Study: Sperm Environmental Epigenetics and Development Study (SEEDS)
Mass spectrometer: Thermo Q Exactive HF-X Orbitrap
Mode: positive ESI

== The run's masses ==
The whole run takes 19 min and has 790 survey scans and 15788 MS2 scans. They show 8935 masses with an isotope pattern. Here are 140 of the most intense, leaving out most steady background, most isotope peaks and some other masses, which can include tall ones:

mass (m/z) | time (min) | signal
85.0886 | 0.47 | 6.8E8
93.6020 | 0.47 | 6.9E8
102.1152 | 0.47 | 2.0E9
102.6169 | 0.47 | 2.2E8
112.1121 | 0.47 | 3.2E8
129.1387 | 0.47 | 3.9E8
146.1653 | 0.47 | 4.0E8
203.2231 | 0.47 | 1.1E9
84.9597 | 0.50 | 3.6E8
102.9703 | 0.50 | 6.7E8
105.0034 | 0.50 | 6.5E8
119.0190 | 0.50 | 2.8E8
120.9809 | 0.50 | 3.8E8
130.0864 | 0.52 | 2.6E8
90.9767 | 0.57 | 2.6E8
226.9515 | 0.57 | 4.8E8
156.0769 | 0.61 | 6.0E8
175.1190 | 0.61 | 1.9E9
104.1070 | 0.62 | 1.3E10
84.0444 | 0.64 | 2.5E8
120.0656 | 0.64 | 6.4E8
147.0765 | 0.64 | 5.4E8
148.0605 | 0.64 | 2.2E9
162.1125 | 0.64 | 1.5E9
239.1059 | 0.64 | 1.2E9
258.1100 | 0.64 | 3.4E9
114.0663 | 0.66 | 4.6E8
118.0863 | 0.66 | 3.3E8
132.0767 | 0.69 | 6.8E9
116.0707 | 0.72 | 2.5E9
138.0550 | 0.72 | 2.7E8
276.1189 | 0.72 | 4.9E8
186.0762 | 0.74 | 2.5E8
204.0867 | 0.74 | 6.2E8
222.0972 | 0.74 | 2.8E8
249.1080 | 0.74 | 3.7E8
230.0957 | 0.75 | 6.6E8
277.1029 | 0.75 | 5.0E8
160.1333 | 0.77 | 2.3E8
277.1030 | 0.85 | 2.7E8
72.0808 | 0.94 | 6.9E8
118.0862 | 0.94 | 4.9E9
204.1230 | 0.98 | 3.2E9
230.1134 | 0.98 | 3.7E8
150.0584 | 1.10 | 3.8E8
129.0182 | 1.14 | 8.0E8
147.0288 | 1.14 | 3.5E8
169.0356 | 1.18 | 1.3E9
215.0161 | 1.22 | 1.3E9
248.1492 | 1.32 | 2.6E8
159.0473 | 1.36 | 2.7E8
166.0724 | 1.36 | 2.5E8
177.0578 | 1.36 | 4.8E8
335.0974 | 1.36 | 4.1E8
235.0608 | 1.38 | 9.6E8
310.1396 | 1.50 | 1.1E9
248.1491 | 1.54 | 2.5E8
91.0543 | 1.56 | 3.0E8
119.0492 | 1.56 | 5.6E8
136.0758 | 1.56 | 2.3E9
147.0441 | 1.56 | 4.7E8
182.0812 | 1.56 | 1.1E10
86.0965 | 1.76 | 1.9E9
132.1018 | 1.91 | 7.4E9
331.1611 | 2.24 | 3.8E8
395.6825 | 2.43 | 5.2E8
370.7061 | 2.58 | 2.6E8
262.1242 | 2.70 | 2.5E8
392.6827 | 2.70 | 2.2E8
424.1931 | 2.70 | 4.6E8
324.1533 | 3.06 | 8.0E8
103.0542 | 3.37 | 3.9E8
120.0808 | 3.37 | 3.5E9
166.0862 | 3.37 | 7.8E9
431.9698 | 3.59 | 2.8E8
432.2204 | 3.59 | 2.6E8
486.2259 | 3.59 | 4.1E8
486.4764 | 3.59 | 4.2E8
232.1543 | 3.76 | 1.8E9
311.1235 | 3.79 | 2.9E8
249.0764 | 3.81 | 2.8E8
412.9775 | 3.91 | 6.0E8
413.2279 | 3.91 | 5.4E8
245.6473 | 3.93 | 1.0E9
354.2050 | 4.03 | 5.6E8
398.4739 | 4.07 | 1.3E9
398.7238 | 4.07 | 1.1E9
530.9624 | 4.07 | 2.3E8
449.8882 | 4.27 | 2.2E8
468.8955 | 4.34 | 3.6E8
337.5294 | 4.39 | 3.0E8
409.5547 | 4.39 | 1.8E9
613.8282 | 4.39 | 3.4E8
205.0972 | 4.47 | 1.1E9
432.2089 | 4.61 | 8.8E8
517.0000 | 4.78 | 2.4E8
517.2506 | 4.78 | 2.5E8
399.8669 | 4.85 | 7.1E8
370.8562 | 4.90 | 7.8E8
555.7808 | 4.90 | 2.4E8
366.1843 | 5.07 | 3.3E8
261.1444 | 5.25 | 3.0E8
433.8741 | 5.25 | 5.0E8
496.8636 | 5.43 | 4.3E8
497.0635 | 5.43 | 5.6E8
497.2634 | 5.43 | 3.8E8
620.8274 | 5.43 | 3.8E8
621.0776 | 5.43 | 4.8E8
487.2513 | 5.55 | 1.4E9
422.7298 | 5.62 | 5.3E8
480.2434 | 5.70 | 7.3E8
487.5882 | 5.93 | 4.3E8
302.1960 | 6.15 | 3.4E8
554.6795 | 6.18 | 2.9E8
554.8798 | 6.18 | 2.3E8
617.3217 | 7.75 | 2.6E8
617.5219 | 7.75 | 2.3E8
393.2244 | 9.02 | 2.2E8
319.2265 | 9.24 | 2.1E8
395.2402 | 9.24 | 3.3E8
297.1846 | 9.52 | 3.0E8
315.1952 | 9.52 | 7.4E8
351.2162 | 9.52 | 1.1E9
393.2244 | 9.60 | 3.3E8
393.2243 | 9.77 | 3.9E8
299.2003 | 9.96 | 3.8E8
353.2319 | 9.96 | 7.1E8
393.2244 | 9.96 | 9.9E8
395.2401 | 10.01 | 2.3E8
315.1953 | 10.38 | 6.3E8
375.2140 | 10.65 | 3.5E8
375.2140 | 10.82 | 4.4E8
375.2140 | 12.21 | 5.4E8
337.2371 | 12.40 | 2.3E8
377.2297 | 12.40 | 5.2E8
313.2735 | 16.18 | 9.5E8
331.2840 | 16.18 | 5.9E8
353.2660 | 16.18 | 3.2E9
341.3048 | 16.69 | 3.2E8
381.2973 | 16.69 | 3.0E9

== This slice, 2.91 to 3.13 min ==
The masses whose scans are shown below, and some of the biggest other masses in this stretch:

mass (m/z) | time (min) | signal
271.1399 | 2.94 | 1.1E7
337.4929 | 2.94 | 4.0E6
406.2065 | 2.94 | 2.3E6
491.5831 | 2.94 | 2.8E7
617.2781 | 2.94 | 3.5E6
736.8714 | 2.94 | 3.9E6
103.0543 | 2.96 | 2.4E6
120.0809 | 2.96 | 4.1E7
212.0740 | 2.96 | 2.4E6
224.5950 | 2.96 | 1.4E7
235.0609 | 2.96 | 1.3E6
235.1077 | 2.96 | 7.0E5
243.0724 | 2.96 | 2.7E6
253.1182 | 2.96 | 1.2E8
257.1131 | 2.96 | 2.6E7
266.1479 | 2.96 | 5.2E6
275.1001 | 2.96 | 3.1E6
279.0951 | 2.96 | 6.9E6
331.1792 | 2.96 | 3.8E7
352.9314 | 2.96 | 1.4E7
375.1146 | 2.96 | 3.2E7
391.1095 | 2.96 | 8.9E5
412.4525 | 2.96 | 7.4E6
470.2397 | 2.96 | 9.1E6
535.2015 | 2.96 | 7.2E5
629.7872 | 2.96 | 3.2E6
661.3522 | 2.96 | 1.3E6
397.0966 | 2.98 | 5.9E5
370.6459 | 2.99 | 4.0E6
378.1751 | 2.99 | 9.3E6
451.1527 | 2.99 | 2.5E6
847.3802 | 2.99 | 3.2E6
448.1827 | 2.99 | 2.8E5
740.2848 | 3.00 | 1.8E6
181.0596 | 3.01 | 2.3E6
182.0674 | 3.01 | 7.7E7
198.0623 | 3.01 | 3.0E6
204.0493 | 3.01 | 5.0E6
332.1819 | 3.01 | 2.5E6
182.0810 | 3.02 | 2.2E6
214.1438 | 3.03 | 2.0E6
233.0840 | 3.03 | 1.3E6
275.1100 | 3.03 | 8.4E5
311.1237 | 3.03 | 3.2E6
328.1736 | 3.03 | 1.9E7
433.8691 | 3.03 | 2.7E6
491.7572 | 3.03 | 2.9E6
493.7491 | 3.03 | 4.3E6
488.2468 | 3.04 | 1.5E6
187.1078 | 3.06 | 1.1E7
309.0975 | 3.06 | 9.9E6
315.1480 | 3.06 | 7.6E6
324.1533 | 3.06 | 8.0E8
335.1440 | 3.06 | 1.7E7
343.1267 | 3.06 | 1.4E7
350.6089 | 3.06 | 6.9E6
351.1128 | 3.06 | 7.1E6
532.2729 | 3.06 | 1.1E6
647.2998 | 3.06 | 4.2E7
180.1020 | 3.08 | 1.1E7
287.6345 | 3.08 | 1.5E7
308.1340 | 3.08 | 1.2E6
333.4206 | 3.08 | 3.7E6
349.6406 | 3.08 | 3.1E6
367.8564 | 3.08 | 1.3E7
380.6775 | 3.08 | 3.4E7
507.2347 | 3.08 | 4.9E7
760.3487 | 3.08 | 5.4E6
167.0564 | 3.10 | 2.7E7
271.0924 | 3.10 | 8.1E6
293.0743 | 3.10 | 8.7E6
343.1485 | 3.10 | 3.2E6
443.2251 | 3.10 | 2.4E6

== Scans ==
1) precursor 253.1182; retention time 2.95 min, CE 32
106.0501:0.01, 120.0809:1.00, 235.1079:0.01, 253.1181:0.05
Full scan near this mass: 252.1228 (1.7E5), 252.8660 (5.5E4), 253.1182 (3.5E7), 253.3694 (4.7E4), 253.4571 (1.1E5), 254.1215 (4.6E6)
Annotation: Likely H-Phe-Ser-OH, NC(Cc1ccccc1)C(=O)NC(CO)C(=O)O or a close isomer (C12H16N2O4, [M+H]+). (p = 0.79). Class: Carboxylic acids and derivatives.
Peaks: 253.1181: precursor | 120.0809: C8H10N+

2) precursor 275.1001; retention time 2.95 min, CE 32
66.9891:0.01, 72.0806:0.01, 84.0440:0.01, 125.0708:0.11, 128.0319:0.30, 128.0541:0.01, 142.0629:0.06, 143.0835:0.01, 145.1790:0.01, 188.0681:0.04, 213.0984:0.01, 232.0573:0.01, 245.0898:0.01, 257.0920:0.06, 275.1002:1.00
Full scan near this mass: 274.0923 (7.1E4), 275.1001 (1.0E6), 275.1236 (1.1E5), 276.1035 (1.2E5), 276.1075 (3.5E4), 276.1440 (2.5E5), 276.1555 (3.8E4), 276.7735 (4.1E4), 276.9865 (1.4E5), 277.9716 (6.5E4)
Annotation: Elutes with scan 1, and the two masses fit one molecule, C12H16N2O4, as [M+H]+ there and [M+Na]+ here. Tentatively H-Phe-Ser-OH, NC(Cc1ccccc1)C(=O)NC(CO)C(=O)O or a related isomer (C12H16N2O4, [M+Na]+). (p = 0.51). Class: Carboxylic acids and derivatives.
Peaks: 275.1002: precursor | 245.0898: C11H14N2NaO3+ (loss of CH2O) | 232.0573: C10H11NNaO4+ (loss of C2H5N) | 188.0681: C9H11NNaO2+ (loss of C3H5NO2) | 142.0629: C8H9NNa+ | 128.0319: C3H7NNaO3+ | 125.0708: C6H9N2O+

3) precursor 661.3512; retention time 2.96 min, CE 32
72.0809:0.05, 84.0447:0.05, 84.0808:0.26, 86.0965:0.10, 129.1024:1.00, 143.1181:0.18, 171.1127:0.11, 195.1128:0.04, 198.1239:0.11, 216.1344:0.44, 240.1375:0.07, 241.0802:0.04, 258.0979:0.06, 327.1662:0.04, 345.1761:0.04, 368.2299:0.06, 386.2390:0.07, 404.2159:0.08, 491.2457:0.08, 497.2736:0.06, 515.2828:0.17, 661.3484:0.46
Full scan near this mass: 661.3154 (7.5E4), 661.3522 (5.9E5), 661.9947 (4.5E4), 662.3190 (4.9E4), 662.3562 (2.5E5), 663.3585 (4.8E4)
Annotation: Ion C27H49N8O11+, likely [M+H]+ of C27H48N8O11; structure open. (p = 0.99). Class: Carboxylic acids and derivatives.
Peaks: 661.3484: precursor | 515.2828: C22H39N6O8+ | 491.2457: C19H35N6O9+ | 368.2299: C17H30N5O4+ | 216.1344: C9H18N3O3+ | 198.1239: C9H16N3O2+ | 171.1127: C8H15N2O2+ | 143.1181: C7H15N2O+ | 129.1024: C6H13N2O+ | 86.0965: C5H12N+ | 84.0808: C5H10N+ | 84.0447: C4H6NO+ | 72.0809: C4H10N+

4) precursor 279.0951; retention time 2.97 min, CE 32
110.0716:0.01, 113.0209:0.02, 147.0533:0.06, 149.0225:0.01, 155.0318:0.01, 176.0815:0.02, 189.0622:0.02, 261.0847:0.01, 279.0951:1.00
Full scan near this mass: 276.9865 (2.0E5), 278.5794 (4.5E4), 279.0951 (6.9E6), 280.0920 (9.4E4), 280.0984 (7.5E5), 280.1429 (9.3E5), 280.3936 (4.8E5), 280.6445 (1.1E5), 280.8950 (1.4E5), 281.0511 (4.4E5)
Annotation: Ion C11H16N2NaO5+, likely [M+Na]+ of C11H16N2O5; structure open. (p = 0.98).
Peaks: 279.0951: precursor | 261.0847: C11H14N2NaO4+ (loss of H2O) | 155.0318: C5H8NaO4+ | 149.0225: C8H5O3+ | 147.0533: C6H8N2NaO+ | 113.0209: C3H6NaO3+
Possible structures for C11H16N2O5 [M+Na]+ (probability): 1-(beta-Ribofuranosyl)-1,4-dihydronicotinamide, NC(=O)C1=CN(C2OC(CO)C(O)C2O)C=CC1, p=0.34 | O=C(NC1OC(CO)C(O)C1O)C1C=NC=CC1, p=0.16 | NC(=O)C1(C2OC(CO)C(O)C2O)C=CC=CN1, p=0.12 | other, p=0.38

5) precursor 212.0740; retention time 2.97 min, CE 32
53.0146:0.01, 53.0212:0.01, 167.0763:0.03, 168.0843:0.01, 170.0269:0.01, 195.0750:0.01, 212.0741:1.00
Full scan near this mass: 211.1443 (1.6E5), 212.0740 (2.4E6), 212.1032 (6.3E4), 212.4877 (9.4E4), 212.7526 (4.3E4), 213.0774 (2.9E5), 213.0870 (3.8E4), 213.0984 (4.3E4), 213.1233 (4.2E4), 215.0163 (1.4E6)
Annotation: Best ion formula, uncertain: C10H14NO2S+. (p = 0.54).
Peaks: 212.0741: precursor | 170.0269: C7H8NO2S+ (loss of C3H6) | 168.0843: C9H14NS+ (loss of CO2) | 167.0763: C9H13NS+•

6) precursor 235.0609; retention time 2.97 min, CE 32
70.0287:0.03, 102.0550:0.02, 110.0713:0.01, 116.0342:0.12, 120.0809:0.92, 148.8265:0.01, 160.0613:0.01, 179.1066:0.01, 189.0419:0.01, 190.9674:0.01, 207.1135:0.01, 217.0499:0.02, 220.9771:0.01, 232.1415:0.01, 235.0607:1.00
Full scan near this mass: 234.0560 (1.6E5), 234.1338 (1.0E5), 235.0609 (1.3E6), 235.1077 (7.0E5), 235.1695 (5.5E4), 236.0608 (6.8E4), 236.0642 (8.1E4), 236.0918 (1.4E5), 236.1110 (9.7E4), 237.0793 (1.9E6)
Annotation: Low-mass fragments fit 116.0342 C4H6NO3+.

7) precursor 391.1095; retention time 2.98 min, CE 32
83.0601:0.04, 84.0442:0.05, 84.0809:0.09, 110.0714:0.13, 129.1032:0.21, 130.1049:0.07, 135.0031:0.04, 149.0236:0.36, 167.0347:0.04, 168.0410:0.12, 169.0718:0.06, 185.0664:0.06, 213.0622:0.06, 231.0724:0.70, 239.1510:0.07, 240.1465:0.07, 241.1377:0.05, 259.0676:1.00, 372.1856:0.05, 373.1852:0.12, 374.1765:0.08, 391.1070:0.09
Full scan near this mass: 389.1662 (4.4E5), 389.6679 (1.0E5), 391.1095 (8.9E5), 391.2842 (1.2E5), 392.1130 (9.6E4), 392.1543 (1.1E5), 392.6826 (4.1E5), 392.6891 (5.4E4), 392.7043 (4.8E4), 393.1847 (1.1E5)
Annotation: Ion C13H19N4O10+, likely [M+H]+ of C13H18N4O10; structure open. (p = 0.81).
Peaks: 391.1070: precursor | 259.0676: C8H11N4O6+ | 231.0724: C7H11N4O5+ | 213.0622: C7H9N4O4+ | 169.0718: C6H9N4O2+ | 168.0410: C6H6N3O3+ | 149.0236: C8H5O3+ | 135.0031: C2H3N2O5+ | 129.1032: C6H13N2O+ | 110.0714: C5H8N3+ | 84.0809: C5H10N+ | 84.0442: C4H6NO+ | 83.0601: C4H7N2+

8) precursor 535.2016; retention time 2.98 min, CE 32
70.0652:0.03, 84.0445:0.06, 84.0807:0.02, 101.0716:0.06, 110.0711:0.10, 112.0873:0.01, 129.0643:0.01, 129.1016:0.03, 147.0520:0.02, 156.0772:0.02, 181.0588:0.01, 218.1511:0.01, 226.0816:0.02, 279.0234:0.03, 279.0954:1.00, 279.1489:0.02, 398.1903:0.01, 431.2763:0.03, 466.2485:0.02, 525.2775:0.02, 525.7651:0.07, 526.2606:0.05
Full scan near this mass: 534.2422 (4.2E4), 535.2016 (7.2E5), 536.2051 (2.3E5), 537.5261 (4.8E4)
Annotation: Comes out with scan 4, and the two masses fit one molecule, C11H16N2O5, as [M+Na]+ there and [2M+Na]+ here. So this ion is probably C22H32N4NaO10+.
Peaks: 279.0954: C11H16N2NaO5+ | 110.0711: C5H8N3+ | 101.0716: C4H9N2O+ | 84.0445: C4H6NO+

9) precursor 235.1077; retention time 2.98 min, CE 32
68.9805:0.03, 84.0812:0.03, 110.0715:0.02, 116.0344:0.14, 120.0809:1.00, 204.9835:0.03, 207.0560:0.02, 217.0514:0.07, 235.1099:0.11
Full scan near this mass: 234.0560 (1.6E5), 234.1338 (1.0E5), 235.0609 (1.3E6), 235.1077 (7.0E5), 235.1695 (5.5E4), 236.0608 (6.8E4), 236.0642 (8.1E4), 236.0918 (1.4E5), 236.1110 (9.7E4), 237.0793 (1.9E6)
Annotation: The ion is C12H15N2O3+. (p = 0.99).
Peaks: 235.1099: precursor | 120.0809: C8H10N+ | 116.0344: C4H6NO3+

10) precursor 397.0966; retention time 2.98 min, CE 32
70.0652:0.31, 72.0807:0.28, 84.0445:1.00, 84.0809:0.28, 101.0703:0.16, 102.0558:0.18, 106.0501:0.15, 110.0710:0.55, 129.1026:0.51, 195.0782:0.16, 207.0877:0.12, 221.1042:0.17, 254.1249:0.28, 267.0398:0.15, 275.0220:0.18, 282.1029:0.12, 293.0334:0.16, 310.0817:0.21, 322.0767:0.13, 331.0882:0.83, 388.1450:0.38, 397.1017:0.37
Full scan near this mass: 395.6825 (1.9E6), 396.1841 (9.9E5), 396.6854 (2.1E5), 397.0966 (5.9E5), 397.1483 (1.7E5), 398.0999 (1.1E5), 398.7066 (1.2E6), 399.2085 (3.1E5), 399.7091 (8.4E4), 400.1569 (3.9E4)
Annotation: Tentatively Nc1c(C(=O)NC(CC(=O)O)C(=O)O)ncn1C1OC(CO)C(O)C1O (C13H18N4O9, [M+Na]+). (p = 0.69). Class: Purine nucleosides. This ion alone may not settle the call.
Peaks: 397.1017: precursor | 331.0882: C11H15N4O8+ (loss of C2H3NaO) | 293.0334: C5H10N4NaO9+ | 221.1042: C10H13N4O2+ | 207.0877: C9H11N4O2+ | 129.1026: C6H13N2O+ | 110.0710: C5H8N3+ | 106.0501: C3H8NO3+ | 102.0558: C4H8NO2+ | 101.0703: C4H9N2O+ | 84.0809: C5H10N+ | 84.0445: C4H6NO+ | 72.0807: C4H10N+ | 70.0652: C4H8N+

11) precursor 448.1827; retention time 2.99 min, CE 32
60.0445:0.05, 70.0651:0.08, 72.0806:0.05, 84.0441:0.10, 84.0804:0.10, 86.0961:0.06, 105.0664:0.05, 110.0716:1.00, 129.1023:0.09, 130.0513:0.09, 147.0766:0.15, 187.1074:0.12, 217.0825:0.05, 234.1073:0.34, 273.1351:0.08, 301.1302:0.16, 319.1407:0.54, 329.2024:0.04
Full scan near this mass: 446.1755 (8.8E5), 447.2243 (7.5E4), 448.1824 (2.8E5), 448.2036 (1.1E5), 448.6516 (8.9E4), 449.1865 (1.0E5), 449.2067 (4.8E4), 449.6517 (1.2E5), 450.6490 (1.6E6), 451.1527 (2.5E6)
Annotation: Ion C20H26N5O7+, likely [M+H]+ of C20H25N5O7; structure open. (p = 0.99).
Peaks: 319.1407: C15H19N4O4+ | 301.1302: C15H17N4O3+ | 273.1351: C14H17N4O2+ | 217.0825: C8H13N2O5+ | 187.1074: C8H15N2O3+ | 147.0766: C5H11N2O3+ | 129.1023: C6H13N2O+ | 110.0716: C5H8N3+ | 105.0664: C3H9N2O2+ | 86.0961: C5H12N+ | 84.0804: C5H10N+ | 84.0441: C4H6NO+ | 72.0806: C4H10N+ | 70.0651: C4H8N+ | 60.0445: C2H6NO+
Possible structures for C20H25N5O7 [M+H]+ (probability): NC(CCC(=O)NC(Cc1cnc[nH]1)C(=O)NC(Cc1ccc(O)cc1)C(=O)O)C(=O)O (in silico), p=0.11 | NC(CCC(=O)O)C(=O)NC(Cc1cnc[nH]1)C(=O)NC(Cc1ccc(O)cc1)C(=O)O, p=0.05 | NC(Cc1cnc[nH]1)C(=O)NC(CCC(=O)O)C(=O)NC(Cc1ccc(O)cc1)C(=O)O, p=0.05 | NC(CCC(=O)O)C(=O)NC(Cc1ccc(O)cc1)C(=O)NC(Cc1cnc[nH]1)C(=O)O, p=0.04 | other, p=0.75

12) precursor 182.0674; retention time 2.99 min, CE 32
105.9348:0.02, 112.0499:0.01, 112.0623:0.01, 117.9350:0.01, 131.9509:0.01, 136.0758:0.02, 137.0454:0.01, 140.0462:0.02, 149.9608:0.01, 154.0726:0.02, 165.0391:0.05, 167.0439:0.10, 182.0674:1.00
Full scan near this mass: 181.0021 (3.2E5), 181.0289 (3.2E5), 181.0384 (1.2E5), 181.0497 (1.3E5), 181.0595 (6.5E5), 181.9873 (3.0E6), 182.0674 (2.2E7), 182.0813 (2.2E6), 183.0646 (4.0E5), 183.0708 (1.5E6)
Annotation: Ion C6H8N5O2+, likely [M+H]+ of C6H7N5O2; structure open. (p = 0.99). Class: Imidazopyrimidines.
Peaks: 182.0674: precursor | 167.0439: C5H5N5O2+• | 154.0726: C5H8N5O+ (loss of CO) | 140.0462: C5H6N3O2+ (loss of CH2N2) | 137.0454: C5H5N4O+ (loss of CH3NO) | 112.0499: C4H6N3O+ (loss of C2H2N2O)
Possible structures for C6H7N5O2 [M+H]+ (probability): 2-imino-7-methyl-3H-purine-6,8-diol, Cn1c(=O)[nH]c2[nH]c(N)nc(=O)c21, p=0.07 | 2-amino-8-methoxy-1,7-dihydropurin-6-one, COc1nc2nc(N)[nH]c(=O)c2[nH]1, p=0.04 | other, p=0.89

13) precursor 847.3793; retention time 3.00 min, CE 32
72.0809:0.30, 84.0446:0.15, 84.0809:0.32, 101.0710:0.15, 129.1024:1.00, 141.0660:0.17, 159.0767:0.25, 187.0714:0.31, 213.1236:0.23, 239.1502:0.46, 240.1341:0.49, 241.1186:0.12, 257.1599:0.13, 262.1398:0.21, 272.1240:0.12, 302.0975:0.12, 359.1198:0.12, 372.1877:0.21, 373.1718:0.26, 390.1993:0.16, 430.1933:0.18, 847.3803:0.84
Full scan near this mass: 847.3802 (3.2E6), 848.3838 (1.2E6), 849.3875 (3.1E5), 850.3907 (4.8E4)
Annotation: Ion C33H55N10O16+, likely [M+H]+ of C33H54N10O16; structure open. (p = 0.84). Class: Carboxylic acids and derivatives.
Peaks: 847.3803: precursor | 272.1240: C11H18N3O5+ | 262.1398: C10H20N3O5+ | 257.1599: C9H19N7O2+• | 241.1186: C11H17N2O4+ | 240.1341: C11H18N3O3+ | 239.1502: C11H19N4O2+ | 213.1236: C10H17N2O3+ | 187.0714: C7H11N2O4+ | 159.0767: C6H11N2O3+ | 141.0660: C6H9N2O2+ | 129.1024: C6H13N2O+ | 101.0710: C4H9N2O+ | 84.0809: C5H10N+ | 84.0446: C4H6NO+ | 72.0809: C4H10N+

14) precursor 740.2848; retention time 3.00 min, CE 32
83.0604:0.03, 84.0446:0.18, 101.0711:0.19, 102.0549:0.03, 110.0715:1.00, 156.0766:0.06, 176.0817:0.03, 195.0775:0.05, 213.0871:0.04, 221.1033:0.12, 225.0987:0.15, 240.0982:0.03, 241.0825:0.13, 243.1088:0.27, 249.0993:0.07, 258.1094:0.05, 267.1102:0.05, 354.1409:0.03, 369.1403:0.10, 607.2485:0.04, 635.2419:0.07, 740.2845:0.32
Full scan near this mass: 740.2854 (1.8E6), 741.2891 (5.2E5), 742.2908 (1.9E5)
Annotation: Ion C29H42N9O14+, likely [M+H]+ of C29H41N9O14; structure open. (p = 0.93). Class: Polypeptides.
Peaks: 740.2845: precursor | 635.2419: C26H35N8O11+ | 267.1102: C12H11N8+ | 249.0993: C11H13N4O3+ | 243.1088: C9H15N4O4+ | 225.0987: C9H13N4O3+ | 221.1033: C10H13N4O2+ | 213.0871: C9H13N2O4+ | 195.0775: C9H11N2O3+ | 156.0766: C6H10N3O2+ | 110.0715: C5H8N3+ | 101.0711: C4H9N2O+ | 84.0446: C4H6NO+
Possible structures for C29H41N9O14 [M+H]+ (probability): NC(=O)CCC(NC(=O)C(CCC(=O)O)NC(=O)C1CCC(=O)N1)C(=O)NC(CCC(=O)O)C(=O)NC(Cc1cnc[nH]1)C(=O)NC(CO)C(=O)O (in silico), p=0.15 | other, p=0.85

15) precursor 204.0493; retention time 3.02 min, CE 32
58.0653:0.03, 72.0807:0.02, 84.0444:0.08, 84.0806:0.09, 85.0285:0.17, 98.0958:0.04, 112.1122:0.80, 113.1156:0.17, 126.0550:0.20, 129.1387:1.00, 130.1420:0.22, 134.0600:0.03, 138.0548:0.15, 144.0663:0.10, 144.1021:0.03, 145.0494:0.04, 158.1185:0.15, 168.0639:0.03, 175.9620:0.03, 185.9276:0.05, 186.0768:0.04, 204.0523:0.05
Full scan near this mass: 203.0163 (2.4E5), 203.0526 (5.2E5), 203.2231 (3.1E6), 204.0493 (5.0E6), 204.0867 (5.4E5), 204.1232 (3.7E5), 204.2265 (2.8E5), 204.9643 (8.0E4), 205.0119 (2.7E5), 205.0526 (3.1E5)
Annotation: Comes out with scan 12, and together they fit one molecule, C6H7N5O2, as [M+H]+ there and [M+Na]+ here. The ion is then C6H7N5NaO2+.

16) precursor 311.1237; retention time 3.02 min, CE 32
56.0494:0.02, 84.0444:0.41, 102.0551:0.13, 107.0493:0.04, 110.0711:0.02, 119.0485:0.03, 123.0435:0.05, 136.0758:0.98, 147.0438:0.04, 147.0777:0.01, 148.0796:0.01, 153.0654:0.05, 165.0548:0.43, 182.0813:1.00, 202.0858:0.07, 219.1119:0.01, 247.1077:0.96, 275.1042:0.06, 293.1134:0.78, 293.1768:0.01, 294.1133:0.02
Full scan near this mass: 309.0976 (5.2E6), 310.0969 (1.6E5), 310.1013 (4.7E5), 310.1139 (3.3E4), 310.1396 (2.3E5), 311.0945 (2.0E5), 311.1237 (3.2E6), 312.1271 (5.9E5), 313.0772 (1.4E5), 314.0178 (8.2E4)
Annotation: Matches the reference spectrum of alpha-Glutamyl-Tyrosine. Formula C14H18N2O6, ion [M+H]+, structure O=C(O)CCC(N)C(O)=NC(Cc1ccc(O)cc1)C(=O)O. Regioisomers cannot be ruled out by MS2. Class: Organic acids and derivatives / Carboxylic acids and derivatives.
Peaks: 293.1134: C14H17N2O5+ (loss of H2O) | 247.1077: C13H15N2O3+ (loss of CH2O2 + H2O) | 202.0858: C12H12NO2+ | 182.0813: C9H12NO3+ | 165.0548: C9H9O3+ from *C(Cc1ccc(O)cc1)C(=O)O | 153.0654: C7H9N2O2+ | 136.0758: C8H10NO+ tyrosine immonium | 102.0551: C4H8NO2+ from *C(N)CCC(=O)O | 84.0444: C4H6NO+

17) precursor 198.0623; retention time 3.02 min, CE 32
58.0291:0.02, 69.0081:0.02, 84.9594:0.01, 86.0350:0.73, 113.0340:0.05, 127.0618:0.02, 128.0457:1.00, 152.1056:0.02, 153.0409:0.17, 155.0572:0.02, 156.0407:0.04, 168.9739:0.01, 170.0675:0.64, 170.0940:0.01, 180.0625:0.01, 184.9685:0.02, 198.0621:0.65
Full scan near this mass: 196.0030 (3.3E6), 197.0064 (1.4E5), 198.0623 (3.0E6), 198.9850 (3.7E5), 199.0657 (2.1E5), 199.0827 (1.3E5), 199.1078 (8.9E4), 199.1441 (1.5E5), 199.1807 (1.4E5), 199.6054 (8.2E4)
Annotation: Ion C6H8N5O3+, likely [M+H]+ of C6H7N5O3; structure open. (p = 0.95).
Peaks: 198.0621: precursor | 170.0675: C5H8N5O2+ (loss of CO) | 156.0407: C5H6N3O3+ (loss of CH2N2) | 153.0409: C5H5N4O2+ (loss of CH3NO) | 128.0457: C4H6N3O2+ (loss of C2H2N2O) | 113.0340: C4H5N2O2+ (loss of C2H3N3O)
Possible structures for C6H7N5O3 [M+H]+ (probability): CN1C(=O)NC(=O)C12N=C(N)NC2=O, p=0.08 | CN1C(=O)NC2=NNC=NC2(O)C1=O, p=0.07 | other, p=0.85

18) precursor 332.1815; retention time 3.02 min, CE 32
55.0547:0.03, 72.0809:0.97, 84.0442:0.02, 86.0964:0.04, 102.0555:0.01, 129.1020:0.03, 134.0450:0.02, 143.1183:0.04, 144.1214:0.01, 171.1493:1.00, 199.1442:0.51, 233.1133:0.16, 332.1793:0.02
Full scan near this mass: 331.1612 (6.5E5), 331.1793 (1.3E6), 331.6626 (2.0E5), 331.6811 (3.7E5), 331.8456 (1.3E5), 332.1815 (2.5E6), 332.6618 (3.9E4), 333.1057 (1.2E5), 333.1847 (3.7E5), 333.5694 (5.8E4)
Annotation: Ion C14H26N3O6+, likely [M+H]+ of C14H25N3O6; structure open. (p = 1.00). Class: Polypeptides.
Peaks: 332.1793: precursor | 233.1133: C9H17N2O5+ (loss of C5H9NO) | 199.1442: C10H19N2O2+ | 171.1493: C9H19N2O+ | 143.1183: C7H15N2O+ | 72.0809: C4H10N+
Possible structures for C14H25N3O6 [M+H]+ (probability): Val-Val-Asp, CC(C)C(N)C(=O)NC(C(=O)NC(CC(=O)O)C(=O)O)C(C)C, p=0.48 | other, p=0.52

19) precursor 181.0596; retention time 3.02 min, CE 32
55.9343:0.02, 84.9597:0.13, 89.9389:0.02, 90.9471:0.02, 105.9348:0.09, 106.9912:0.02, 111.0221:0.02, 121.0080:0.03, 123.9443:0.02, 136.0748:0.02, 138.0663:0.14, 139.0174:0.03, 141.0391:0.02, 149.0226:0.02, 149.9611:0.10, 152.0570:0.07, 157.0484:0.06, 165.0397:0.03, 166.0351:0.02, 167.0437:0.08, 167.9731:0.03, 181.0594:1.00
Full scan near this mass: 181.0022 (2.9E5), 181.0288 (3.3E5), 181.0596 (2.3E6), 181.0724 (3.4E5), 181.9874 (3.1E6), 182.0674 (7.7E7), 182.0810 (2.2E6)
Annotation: Unknown.

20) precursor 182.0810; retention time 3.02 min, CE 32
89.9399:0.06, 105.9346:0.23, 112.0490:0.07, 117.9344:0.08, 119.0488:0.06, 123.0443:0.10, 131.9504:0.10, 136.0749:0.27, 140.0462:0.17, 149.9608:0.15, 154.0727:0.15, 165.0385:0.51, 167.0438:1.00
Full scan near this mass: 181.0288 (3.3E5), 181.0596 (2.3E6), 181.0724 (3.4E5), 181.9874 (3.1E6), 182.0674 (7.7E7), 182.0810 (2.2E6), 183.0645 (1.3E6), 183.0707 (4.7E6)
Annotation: Best ion formula, uncertain: C9H12NO3+. The spectrum may be mixed.

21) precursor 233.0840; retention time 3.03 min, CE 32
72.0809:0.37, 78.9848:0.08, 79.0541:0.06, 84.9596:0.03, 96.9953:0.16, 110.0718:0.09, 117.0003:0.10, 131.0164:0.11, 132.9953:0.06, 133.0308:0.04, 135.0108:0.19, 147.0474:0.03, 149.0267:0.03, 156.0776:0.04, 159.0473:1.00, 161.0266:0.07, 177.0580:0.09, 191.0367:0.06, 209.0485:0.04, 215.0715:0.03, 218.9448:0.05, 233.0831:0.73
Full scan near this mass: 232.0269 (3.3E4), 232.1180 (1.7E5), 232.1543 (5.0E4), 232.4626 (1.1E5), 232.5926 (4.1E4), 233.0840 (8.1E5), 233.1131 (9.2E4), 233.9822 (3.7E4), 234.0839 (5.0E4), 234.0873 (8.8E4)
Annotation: Best ion formula, uncertain: C10H17O4S+. (p = 0.62).
Peaks: 233.0831: precursor | 191.0367: C7H11O4S+ (loss of C3H6) | 177.0580: C7H13O3S+ (loss of C3H4O) | 161.0266: C6H9O3S+ (loss of C4H8O) | 159.0473: C7H11O2S+ (loss of C3H6O2) | 135.0108: C4H7O3S+ (loss of C6H10O) | 132.9953: C4H5O3S+ | 131.0164: C5H7O2S+ | 117.0003: C4H5O2S+ | 96.9953: CH5O3S+ | 79.0541: C6H7+ | 78.9848: CH3O2S+

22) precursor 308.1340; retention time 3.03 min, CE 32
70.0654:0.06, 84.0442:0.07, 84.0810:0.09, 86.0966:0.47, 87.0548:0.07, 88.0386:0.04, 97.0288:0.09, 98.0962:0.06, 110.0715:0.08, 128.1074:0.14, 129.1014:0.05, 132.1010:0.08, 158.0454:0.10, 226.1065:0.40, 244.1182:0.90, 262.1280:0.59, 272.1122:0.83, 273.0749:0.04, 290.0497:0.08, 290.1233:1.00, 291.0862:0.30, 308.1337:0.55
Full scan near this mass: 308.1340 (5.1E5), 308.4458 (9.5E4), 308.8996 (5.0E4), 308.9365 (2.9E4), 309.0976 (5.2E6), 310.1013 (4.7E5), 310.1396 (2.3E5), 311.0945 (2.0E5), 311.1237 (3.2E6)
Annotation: Ion C12H22NO8+, likely [M+H]+ of C12H21NO8; structure open. (p = 0.96). Class: Carboxylic acids and derivatives.
Peaks: 308.1337: precursor | 290.1233: C12H20NO7+ (loss of H2O) | 272.1122: C12H18NO6+ (loss of 2 H2O) | 262.1280: C11H20NO6+ (loss of CH2O2) | 244.1182: C11H18NO5+ (loss of CH2O2 + H2O) | 158.0454: C6H8NO4+ | 128.1074: C7H14NO+ | 98.0962: C6H12N+ | 97.0288: C5H5O2+ | 88.0386: C3H6NO2+ | 86.0966: C5H12N+ | 84.0810: C5H10N+ | 84.0442: C4H6NO+ | 70.0654: C4H8N+
Possible structures for C12H21NO8 [M+H]+ (probability): CC(C)CC(NC(=O)C1OC(O)C(O)C(O)C1O)C(=O)O (in silico), p=0.10 | other, p=0.90

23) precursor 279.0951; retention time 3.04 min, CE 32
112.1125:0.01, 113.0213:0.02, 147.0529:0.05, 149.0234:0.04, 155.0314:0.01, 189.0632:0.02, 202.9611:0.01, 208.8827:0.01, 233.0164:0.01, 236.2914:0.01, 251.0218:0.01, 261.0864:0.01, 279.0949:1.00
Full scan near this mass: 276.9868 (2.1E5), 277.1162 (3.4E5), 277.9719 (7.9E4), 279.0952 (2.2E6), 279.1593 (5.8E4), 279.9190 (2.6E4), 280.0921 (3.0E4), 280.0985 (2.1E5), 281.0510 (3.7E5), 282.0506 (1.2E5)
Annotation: Ion C11H16N2NaO5+, likely [M+Na]+ of C11H16N2O5; structure open. (p = 0.96).
Peaks: 279.0949: precursor | 189.0632: C8H10N2NaO2+ (loss of C3H6O3) | 155.0314: C5H8NaO4+ | 149.0234: C8H5O3+ | 147.0529: C6H8N2NaO+ | 113.0213: C3H6NaO3+ | 112.1125: C7H14N+
Possible structures for C11H16N2O5 [M+Na]+ (probability): 1-(beta-Ribofuranosyl)-1,4-dihydronicotinamide, NC(=O)C1=CN(C2OC(CO)C(O)C2O)C=CC1, p=0.34 | O=C(NC1OC(CO)C(O)C1O)C1C=NC=CC1, p=0.16 | NC(=O)C1(C2OC(CO)C(O)C2O)C=CC=CN1, p=0.12 | other, p=0.38

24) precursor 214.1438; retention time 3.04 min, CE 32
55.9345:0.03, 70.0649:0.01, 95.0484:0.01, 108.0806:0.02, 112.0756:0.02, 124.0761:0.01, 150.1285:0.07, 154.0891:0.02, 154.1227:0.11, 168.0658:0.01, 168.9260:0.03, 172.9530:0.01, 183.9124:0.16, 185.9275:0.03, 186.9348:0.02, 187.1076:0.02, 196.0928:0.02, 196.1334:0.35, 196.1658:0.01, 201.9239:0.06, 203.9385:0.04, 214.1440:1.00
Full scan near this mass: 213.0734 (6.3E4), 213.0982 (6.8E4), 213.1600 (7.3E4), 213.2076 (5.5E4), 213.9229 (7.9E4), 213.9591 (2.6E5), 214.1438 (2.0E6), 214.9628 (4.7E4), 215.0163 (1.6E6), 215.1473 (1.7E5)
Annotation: Ion C11H20NO3+, likely [M+H]+ of C11H19NO3; structure open. (p = 0.92).
Peaks: 214.1440: precursor | 196.1334: C11H18NO2+ (loss of H2O) | 154.1227: C9H16NO+ (loss of C2H4O2) | 150.1285: C10H16N+ (loss of CH2O2 + H2O) | 112.0756: C6H10NO+ | 108.0806: C7H10N+

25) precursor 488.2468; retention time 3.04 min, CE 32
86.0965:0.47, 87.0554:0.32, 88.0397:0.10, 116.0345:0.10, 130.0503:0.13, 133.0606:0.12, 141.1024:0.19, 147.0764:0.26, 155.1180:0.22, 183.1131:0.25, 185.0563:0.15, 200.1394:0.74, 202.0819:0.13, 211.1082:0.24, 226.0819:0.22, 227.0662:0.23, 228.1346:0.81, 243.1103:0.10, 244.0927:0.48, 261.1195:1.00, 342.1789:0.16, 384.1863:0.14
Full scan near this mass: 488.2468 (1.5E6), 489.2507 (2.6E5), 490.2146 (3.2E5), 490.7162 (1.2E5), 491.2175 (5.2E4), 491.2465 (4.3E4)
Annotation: Ion C19H34N7O8+, likely [M+H]+ of C19H33N7O8; structure open. (p = 1.00). Class: Polypeptides.
Peaks: 261.1195: C9H17N4O5+ | 244.0927: C9H14N3O5+ | 228.1346: C10H18N3O3+ | 227.0662: C9H11N2O5+ | 226.0819: C9H12N3O4+ | 211.1082: C10H15N2O3+ | 202.0819: C7H12N3O4+ | 200.1394: C9H18N3O2+ | 183.1131: C9H15N2O2+ | 155.1180: C8H15N2O+ | 147.0764: C5H11N2O3+ | 141.1024: C7H13N2O+ | 133.0606: C4H9N2O3+ | 130.0503: C5H8NO3+ | 116.0345: C4H6NO3+ | 88.0397: C3H6NO2+ | 87.0554: C3H7N2O+ | 86.0965: C5H12N+
Possible structures for C19H33N7O8 [M+H]+ (probability): CC(C)CC(NC(=O)C(N)CC(N)=O)C(=O)NC(CC(N)=O)C(=O)NC(CCC(N)=O)C(=O)O (in silico), p=0.08 | CCC(C)C(NC(=O)C(N)CC(N)=O)C(=O)NC(CC(N)=O)C(=O)NC(CCC(N)=O)C(=O)O (in silico), p=0.03 | other, p=0.89

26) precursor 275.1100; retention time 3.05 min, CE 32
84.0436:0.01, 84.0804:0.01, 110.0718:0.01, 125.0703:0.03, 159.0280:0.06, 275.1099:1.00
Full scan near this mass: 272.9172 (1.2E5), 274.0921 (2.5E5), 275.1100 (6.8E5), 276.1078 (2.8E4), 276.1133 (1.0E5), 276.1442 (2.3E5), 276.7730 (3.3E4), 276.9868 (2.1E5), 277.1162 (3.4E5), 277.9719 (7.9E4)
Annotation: Low-mass fragments fit 110.0718 C5H8N3+, 84.0804 C5H10N+.

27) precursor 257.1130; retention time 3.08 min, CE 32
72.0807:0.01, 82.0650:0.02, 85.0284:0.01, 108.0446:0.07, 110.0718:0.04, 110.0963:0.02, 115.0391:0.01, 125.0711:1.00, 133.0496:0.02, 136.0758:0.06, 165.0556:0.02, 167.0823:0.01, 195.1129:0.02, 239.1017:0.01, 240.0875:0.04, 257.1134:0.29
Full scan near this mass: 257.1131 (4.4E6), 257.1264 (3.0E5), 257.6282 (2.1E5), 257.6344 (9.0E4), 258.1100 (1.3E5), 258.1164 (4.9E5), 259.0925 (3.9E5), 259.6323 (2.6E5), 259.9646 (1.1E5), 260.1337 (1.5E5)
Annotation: Comes out with scan 4, and the two masses fit one molecule, C11H16N2O5, as [M+Na]+ there and [M+H]+ here. So this ion is probably C11H17N2O5+.
Peaks: 257.1134: precursor | 136.0758: C8H10NO+ | 125.0711: C6H9N2O+ | 108.0446: C6H6NO+

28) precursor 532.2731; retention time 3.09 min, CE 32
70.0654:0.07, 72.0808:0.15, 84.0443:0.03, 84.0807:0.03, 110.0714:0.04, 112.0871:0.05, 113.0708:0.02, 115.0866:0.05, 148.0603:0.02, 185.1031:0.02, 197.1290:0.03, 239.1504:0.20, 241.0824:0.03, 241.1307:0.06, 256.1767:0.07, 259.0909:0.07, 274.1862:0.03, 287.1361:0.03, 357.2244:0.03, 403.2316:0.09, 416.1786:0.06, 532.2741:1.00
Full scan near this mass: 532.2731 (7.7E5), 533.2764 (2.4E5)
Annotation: Ion C21H38N7O9+, likely [M+H]+ of C21H37N7O9; structure open. (p = 0.99). Class: Polypeptides.
Peaks: 532.2741: precursor | 416.1786: C16H26N5O8+ | 287.1361: C11H19N4O5+ | 256.1767: C11H22N5O2+ | 241.1307: C12H19NO4+• | 241.0824: C10H13N2O5+ | 239.1504: C11H19N4O2+ | 197.1290: C10H17N2O2+ | 185.1031: C7H13N4O2+ | 148.0603: C5H10NO4+ | 115.0866: C5H11N2O+ | 113.0708: C5H9N2O+ | 112.0871: C5H10N3+ | 110.0714: C5H8N3+ | 84.0807: C5H10N+ | 84.0443: C4H6NO+ | 72.0808: C4H10N+ | 70.0654: C4H8N+
Possible structures for C21H37N7O9 [M+H]+ (probability): CC(C)C(N)C(=O)NC(CCCNC(=N)N)C(=O)NC(CCC(=O)O)C(=O)NC(CCC(=O)O)C(=O)O (in silico), p=0.13 | other, p=0.87

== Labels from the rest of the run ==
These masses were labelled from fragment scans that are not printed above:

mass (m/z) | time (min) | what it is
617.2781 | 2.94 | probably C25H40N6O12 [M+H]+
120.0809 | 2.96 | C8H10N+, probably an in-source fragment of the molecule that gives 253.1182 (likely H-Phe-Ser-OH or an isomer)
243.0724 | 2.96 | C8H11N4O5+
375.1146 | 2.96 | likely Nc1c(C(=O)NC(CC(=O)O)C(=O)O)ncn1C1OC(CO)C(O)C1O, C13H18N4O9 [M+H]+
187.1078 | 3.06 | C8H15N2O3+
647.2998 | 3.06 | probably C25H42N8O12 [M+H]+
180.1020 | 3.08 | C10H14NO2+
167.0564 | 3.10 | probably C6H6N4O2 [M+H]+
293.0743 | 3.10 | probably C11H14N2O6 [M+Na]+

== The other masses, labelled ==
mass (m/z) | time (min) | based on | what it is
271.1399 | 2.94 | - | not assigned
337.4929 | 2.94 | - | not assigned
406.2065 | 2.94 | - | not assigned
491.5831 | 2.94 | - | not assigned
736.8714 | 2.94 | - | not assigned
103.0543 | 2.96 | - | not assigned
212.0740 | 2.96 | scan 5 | tentatively C10H14NO2S+
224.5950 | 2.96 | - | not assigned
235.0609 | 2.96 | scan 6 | not assigned
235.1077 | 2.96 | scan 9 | C12H15N2O3+
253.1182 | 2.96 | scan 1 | likely H-Phe-Ser-OH or an isomer, C12H16N2O4 [M+H]+
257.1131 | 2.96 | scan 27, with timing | probably [M+H]+ of the molecule that gives 279.0951 (C11H16N2O5)
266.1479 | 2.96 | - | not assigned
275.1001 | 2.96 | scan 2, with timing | probably [M+Na]+ of the molecule that gives 253.1182 (likely H-Phe-Ser-OH or an isomer)
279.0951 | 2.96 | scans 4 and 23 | probably C11H16N2O5 [M+Na]+
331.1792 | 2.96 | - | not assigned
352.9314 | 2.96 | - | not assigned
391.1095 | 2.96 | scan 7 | probably C13H18N4O10 [M+H]+
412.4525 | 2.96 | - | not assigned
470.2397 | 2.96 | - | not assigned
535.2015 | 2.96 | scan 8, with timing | probably [2M+Na]+ of the molecule that gives 279.0951 (C11H16N2O5)
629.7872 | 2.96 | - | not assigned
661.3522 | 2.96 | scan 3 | probably C27H48N8O11 [M+H]+
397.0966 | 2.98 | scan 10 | tentatively Nc1c(C(=O)NC(CC(=O)O)C(=O)O)ncn1C1OC(CO)C(O)C1O, C13H18N4O9 [M+Na]+
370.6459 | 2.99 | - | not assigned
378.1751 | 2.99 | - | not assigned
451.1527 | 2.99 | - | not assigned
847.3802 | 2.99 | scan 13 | probably C33H54N10O16 [M+H]+
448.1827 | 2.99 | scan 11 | probably C20H25N5O7 [M+H]+
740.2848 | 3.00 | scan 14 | probably C29H41N9O14 [M+H]+
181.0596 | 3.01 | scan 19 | not assigned
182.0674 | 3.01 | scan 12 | probably C6H7N5O2 [M+H]+
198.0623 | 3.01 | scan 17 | probably C6H7N5O3 [M+H]+
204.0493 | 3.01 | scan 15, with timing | probably [M+Na]+ of the molecule that gives 182.0674 (C6H7N5O2)
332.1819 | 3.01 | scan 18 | probably C14H25N3O6 [M+H]+
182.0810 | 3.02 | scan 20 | tentatively C9H12NO3+ (the spectrum may be mixed)
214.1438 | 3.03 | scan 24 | probably C11H19NO3 [M+H]+
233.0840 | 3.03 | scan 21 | tentatively C10H17O4S+
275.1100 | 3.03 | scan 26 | not assigned
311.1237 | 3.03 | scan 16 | putatively alpha-Glutamyl-Tyrosine, C14H18N2O6 [M+H]+
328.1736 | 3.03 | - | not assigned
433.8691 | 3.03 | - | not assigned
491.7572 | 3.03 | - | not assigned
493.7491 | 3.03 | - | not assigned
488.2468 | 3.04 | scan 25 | probably C19H33N7O8 [M+H]+
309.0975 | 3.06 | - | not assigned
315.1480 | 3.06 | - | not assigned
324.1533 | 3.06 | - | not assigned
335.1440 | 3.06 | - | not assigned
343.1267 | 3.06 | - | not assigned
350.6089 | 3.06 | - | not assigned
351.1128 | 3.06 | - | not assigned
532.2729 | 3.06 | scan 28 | probably C21H37N7O9 [M+H]+
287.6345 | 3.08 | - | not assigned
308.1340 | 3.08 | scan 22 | probably C12H21NO8 [M+H]+
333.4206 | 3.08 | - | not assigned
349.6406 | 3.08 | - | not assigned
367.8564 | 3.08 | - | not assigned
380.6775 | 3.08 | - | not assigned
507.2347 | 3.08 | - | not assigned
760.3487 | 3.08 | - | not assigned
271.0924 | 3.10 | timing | probably [M+H]+ of the molecule that gives 293.0743 (C11H14N2O6)
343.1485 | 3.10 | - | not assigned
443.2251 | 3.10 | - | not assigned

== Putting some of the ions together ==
- At 2.96 min, 3 masses probably come from one molecule, likely H-Phe-Ser-OH or an isomer (C12H16N2O4): 253.1182 [M+H]+, 275.1001 [M+Na]+ and 120.0809 fragment.
- At 2.96 min, 3 masses probably come from one molecule, C11H16N2O5: 279.0951 [M+Na]+, 257.1131 [M+H]+ and 535.2015 [2M+Na]+.
- At 3.01 min, 2 masses probably come from one molecule, C6H7N5O2: 182.0674 [M+H]+ and 204.0493 [M+Na]+.
- At 3.10 min, 2 masses probably come from one molecule, C11H14N2O6: 293.0743 [M+Na]+ and 271.0924 [M+H]+.